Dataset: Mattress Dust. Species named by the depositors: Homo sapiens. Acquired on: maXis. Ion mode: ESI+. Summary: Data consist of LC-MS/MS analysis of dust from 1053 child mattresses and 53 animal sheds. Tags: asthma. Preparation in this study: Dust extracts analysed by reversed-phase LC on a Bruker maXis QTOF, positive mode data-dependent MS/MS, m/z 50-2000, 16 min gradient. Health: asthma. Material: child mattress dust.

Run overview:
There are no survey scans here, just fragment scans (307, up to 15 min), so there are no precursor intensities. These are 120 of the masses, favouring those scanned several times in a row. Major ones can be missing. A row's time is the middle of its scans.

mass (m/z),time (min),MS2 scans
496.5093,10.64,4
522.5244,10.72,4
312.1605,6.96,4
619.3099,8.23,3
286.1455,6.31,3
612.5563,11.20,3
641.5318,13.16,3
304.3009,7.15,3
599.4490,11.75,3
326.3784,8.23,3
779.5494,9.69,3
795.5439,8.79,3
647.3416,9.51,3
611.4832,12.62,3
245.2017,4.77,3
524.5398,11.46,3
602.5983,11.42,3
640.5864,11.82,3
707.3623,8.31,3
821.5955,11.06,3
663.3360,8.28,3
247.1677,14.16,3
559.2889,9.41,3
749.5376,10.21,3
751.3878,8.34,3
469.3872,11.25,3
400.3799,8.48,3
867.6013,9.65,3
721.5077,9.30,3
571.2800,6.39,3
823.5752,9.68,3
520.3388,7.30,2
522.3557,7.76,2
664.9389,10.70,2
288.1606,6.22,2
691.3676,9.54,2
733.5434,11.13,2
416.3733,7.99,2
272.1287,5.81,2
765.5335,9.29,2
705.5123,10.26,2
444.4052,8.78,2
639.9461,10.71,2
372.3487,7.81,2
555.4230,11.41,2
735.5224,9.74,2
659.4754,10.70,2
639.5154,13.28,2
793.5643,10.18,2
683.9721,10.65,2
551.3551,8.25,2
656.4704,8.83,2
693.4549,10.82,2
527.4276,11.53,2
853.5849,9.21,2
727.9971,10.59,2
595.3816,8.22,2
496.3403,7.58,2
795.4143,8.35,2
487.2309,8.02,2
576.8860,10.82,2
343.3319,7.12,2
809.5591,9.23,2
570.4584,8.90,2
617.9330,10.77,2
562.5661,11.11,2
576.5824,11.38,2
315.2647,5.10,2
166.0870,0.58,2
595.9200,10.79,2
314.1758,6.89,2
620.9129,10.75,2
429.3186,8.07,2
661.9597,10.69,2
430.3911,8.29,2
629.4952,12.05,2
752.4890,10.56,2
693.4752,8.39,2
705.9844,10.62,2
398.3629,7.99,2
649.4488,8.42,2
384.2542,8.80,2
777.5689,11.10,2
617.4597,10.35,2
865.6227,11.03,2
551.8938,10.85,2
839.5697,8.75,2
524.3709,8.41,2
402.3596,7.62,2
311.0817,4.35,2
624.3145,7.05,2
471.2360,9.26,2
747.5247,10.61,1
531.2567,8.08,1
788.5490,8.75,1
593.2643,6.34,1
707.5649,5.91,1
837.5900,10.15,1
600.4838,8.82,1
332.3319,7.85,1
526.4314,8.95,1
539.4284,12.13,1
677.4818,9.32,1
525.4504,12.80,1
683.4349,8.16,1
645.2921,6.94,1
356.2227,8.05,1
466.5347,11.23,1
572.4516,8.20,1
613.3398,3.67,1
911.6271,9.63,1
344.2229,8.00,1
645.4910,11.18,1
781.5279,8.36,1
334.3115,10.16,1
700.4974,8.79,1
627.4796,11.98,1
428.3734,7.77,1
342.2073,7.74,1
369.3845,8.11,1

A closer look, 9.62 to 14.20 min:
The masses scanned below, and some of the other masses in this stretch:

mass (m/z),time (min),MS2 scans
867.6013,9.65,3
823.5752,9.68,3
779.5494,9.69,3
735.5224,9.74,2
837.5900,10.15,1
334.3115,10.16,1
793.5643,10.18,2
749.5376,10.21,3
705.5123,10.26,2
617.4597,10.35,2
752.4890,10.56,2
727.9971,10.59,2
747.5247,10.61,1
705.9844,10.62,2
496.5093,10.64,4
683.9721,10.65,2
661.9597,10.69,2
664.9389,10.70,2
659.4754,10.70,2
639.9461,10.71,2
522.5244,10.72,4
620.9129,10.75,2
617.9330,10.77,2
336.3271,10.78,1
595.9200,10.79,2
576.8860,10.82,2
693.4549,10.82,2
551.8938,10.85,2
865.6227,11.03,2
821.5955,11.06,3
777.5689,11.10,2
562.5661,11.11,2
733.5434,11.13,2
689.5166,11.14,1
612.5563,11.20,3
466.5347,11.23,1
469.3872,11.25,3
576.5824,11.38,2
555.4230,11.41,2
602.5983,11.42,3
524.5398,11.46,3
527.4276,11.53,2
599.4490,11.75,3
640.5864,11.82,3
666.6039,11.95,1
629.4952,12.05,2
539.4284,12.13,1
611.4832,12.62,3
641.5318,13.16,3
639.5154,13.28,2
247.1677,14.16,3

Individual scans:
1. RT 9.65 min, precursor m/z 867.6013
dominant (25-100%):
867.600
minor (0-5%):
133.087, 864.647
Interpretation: [M+Na]+ of C43H88O15; a weak lead is CCCCCCCCCCCCCCCOCCOCCOCCOCCOCCOCCOCCOCCOCCOCCOCCOCCOCCOCCO or something close to it. A better scan would help confirm this. (p = 0.52).
Annotated peaks: 867.600: C43H88NaO15+ precursor; 133.087: C6H13O3+

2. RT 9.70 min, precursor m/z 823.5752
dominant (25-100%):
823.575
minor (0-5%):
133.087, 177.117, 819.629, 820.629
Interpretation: Best ion formula, uncertain: C41H84NaO14+. This ion alone may not settle the call.

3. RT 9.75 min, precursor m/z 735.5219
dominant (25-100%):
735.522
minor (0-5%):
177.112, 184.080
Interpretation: Ion C37H76NaO12+, likely [M+Na]+ of C37H76O12; structure open. (p = 0.90). Class: Organooxygen compounds. This ion alone may not settle the call.
Annotated peaks: 735.522: C37H76NaO12+ precursor; 177.112: C8H17O4+

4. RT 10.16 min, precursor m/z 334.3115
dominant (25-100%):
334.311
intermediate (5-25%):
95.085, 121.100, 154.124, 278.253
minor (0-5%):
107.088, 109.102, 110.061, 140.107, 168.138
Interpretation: Best ion formula, uncertain: C22H40NO+. (p = 0.79).
Annotated peaks: 334.311: C22H40NO+ precursor; 168.138: C10H18NO+ loss of C12H22; 154.124: C9H16NO+ loss of C13H24; 140.107: C8H14NO+ loss of C14H26; 110.061: C6H8NO+; 109.102: C8H13+; 95.085: C7H11+

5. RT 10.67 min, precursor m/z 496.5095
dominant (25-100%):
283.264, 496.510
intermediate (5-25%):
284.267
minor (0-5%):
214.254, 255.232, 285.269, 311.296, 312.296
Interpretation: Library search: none. Tentative formulas, best first: C32H66NO2+, score 0.69. Top candidate: [M+H]+ of C32H65NO2. If C32H66NO2+: assigned product ions: 311.296 C20H39O2+, 283.264 C18H35O2+.

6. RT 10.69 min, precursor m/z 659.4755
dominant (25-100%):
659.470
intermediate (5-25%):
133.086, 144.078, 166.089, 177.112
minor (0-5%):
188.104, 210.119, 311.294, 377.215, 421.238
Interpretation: Best ion formula, uncertain: C34H68NaO10+. A better scan would help confirm this. (p = 0.61).
Possible structures for C34H68O10 [M+Na]+ (probability): CCCCCCCCCCCCCCCCCC(=O)OCCOCCOCCOCCOCCOCCOCCOCCO (0.36); other (0.64)
Annotated peaks: 659.470: C34H68NaO10+ precursor; 377.215: C16H34NaO8+; 311.294: C20H39O2+

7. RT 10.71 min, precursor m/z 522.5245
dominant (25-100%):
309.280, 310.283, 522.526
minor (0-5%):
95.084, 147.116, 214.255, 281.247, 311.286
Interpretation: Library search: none. Tentative formulas, best first: C34H68NO2+, score 0.75.

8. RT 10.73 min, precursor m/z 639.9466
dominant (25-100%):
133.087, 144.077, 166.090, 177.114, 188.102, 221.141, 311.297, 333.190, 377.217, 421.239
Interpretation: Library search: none. Formula: undetermined. By mass alone: 144.077 C5H10N3O2+.

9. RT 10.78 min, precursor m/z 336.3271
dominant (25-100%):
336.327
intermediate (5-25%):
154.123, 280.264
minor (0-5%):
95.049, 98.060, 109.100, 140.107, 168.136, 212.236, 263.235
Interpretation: Likely the lipid FA 18:2 amide of isobutylamine (C22H41NO, [M+H]+). (p = 0.88).
Annotated peaks: 336.327: C22H42NO+ precursor; 280.264: C18H34NO+ loss of C4H8; 154.123: C9H16NO+ loss of C13H26; 140.107: C8H14NO+ loss of C14H28; 109.100: C8H13+; 98.060: C5H8NO+; 95.049: C6H7O+

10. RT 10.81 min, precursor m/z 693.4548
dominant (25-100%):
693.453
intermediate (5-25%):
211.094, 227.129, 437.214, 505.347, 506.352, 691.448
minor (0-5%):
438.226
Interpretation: Composition C37H66NaO10+; not identified further.

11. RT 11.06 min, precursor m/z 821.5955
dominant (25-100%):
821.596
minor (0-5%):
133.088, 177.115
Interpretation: Best ion formula, uncertain: C42H86NaO13+. A better scan would help confirm this.

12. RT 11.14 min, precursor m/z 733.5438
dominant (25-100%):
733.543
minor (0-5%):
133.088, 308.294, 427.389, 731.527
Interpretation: Best ion formula, uncertain: C38H78NaO11+. A better scan would help confirm this.

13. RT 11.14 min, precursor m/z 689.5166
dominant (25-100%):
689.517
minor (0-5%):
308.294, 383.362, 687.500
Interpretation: Best ion formula, uncertain: C38H74O8P+. A better scan would help confirm this.

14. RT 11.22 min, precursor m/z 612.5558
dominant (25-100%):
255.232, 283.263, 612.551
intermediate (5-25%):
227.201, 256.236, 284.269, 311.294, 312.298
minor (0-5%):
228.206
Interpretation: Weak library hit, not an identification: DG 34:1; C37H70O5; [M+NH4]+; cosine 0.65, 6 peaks. Formula: undetermined.

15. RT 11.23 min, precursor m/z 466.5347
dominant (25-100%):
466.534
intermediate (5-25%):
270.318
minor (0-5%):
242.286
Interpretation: Composition C32H68N+; not identified further. (p = 0.97). Class: Organonitrogen compounds. A better scan would help confirm this.
Annotated peaks: 466.534: C32H68N+ precursor; 270.318: C18H40N+ loss of C14H28; 242.286: C16H36N+

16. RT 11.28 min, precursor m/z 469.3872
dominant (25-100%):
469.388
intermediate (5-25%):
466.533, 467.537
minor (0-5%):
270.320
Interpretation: Composition C26H54NaO5+; not identified further. This ion alone may not settle the call.

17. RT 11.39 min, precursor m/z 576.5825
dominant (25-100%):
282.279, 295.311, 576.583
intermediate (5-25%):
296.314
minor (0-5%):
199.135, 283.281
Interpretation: Ion C37H74N3O+, likely [M]+ of C37H74N3O; structure open. (p = 0.93). Class: Fatty Acyls.
Possible structures (probability): CCCCCCCCCCCCCCCC(=O)NCC[N+]1(C)CCN=C1CCCCCCCCCCCCCCC as [M]+ (0.31); CCCCCCCCCCCCCCCC(=O)NCC[N+]1(CC)CCN=C1CCCCCCCCCCCCCC as [M]+ (in silico) (0.07); CCCCCCCCCCCCCCCCC1=NCCN1CCNC(=O)CCCCCCCCCCCCCCC as [M+H]+ (0.05); other (0.57)
Annotated peaks: 576.583: C37H74N3O+ precursor; 295.311: C19H39N2+; 282.279: C18H36NO+

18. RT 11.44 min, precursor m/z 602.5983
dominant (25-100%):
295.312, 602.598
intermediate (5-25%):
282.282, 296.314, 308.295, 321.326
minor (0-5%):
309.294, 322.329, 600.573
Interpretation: Best ion formula, uncertain: C39H76N3O+. (p = 0.62).
Possible structures for C39H75N3O [M+H]+ (probability): CCCCCCCCC=CCCCCCCCC(=O)NC(C)N1CCN=C1CCCCCCCCCCCCCCCC (in silico) (0.19); other (0.81)
Annotated peaks: 602.598: C39H76N3O+ precursor; 321.326: C21H41N2+; 309.294: C19H37N2O+; 308.295: C20H38NO+; 295.312: C19H39N2+; 282.282: C18H36NO+

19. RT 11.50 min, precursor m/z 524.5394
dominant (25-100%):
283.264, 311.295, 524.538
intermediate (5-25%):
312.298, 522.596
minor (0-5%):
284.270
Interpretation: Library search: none. Tentative formulas, best first: C34H70NO2+, score 0.74. Top candidate: [M+H]+ of C34H69NO2. If C34H70NO2+: fragment formulas: 311.295 C20H39O2+, 283.264 C18H35O2+.

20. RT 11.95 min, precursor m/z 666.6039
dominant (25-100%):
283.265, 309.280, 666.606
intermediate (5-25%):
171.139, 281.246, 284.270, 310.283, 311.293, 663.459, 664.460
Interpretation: Ion C41H80NO5+, likely [M]+ of C41H80NO5; structure open. (p = 0.88).
Possible structures for C41H80NO5 [M]+ (probability): CCCCCCCCC=CCCCCCCCC(=O)OCC[N+](C)(CCO)CCOC(=O)CCCCCCCCCCCCCCC (in silico) (0.20); other (0.80)
Annotated peaks: 666.606: C41H80NO5+ precursor; 309.280: C20H37O2+; 283.265: C18H35O2+; 171.139: C10H19O2+

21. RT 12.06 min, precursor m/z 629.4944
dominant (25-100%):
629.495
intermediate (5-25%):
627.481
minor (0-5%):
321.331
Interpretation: Best ion formula, uncertain: C38H70KO4+. This ion alone may not settle the call.

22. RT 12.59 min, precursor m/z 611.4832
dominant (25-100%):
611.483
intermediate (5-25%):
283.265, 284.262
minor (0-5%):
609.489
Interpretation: Best ion formula, uncertain: C34H68NaO7+.

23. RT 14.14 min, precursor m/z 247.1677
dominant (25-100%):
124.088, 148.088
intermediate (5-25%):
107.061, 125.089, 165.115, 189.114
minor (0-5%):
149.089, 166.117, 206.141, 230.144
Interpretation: Best ion formula, uncertain: C12H19N6+. (p = 0.74).
Annotated peaks: 189.114: C10H13N4+ loss of C2H6N2; 165.115: C8H13N4+ loss of C4H6N2; 148.088: C8H10N3+ loss of C4H9N3; 124.088: C6H10N3+ loss of C6H9N3; 107.061: C6H7N2+ loss of C6H12N4

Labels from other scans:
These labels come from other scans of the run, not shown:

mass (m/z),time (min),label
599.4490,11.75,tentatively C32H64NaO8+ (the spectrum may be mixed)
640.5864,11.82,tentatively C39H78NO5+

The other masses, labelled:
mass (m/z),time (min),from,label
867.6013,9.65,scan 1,"tentatively CCCCCCCCCCCCCCCOCCOCCOCCOCCOCCOCCOCCOCCOCCOCCOCCOCCOCCOCCO or an isomer, C43H88O15 [M+Na]+, usually a lab contaminant"
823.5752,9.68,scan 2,tentatively C41H84NaO14+
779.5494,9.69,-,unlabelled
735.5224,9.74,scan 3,probably C37H76O12 [M+Na]+
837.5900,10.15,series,"likely an ethoxylated polymer, one of a series 44.026 Da apart in neutral mass"
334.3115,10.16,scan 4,tentatively C22H40NO+
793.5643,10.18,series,"likely an ethoxylated polymer, one of a series 44.026 Da apart in neutral mass"
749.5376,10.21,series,"likely an ethoxylated polymer, one of a series 44.026 Da apart in neutral mass"
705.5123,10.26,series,"likely an ethoxylated polymer, one of a series 44.026 Da apart in neutral mass"
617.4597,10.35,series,"likely an ethoxylated polymer, one of a series 44.026 Da apart in neutral mass"
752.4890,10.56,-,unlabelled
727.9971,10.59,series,"likely an ethoxylated polymer, one of a series 44.026 Da apart in neutral mass"
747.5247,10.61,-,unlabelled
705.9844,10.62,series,"likely an ethoxylated polymer, one of a series 44.026 Da apart in neutral mass"
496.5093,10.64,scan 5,unlabelled
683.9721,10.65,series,"likely an ethoxylated polymer, one of a series 44.026 Da apart in neutral mass"
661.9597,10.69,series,"likely an ethoxylated polymer, one of a series 44.026 Da apart in neutral mass"
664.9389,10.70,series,"likely an ethoxylated polymer, one of a series 44.026 Da apart in neutral mass"
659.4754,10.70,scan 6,tentatively C34H68NaO10+
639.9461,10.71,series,"likely an ethoxylated polymer, one of a series 44.026 Da apart in neutral mass"
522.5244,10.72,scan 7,unlabelled
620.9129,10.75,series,"likely an ethoxylated polymer, one of a series 44.026 Da apart in neutral mass"
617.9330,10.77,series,"likely an ethoxylated polymer, one of a series 44.026 Da apart in neutral mass"
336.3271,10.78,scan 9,"likely FA 18:2 amide of isobutylamine, C22H41NO [M+H]+"
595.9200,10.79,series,"likely an ethoxylated polymer, one of a series 44.026 Da apart in neutral mass"
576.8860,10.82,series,"likely an ethoxylated polymer, one of a series 44.026 Da apart in neutral mass"
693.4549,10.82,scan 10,probably C37H66NaO10+
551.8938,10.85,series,"likely an ethoxylated polymer, one of a series 44.026 Da apart in neutral mass"
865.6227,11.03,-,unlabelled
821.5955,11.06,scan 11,tentatively C42H86NaO13+
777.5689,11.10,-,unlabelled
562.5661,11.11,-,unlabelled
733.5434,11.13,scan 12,tentatively C38H78NaO11+
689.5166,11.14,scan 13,tentatively C38H74O8P+
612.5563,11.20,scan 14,unlabelled
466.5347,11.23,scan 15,probably C32H68N+
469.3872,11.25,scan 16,probably C26H54NaO5+
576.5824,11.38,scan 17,probably C37H74N3O [M]+
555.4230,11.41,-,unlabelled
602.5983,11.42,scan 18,tentatively C39H76N3O+
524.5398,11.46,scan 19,unlabelled
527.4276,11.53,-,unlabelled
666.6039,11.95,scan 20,probably C41H80NO5 [M]+
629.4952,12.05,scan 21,tentatively C38H70KO4+
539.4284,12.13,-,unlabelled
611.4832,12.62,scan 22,tentatively C34H68NaO7+
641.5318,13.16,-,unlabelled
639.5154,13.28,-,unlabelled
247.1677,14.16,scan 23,tentatively C12H19N6+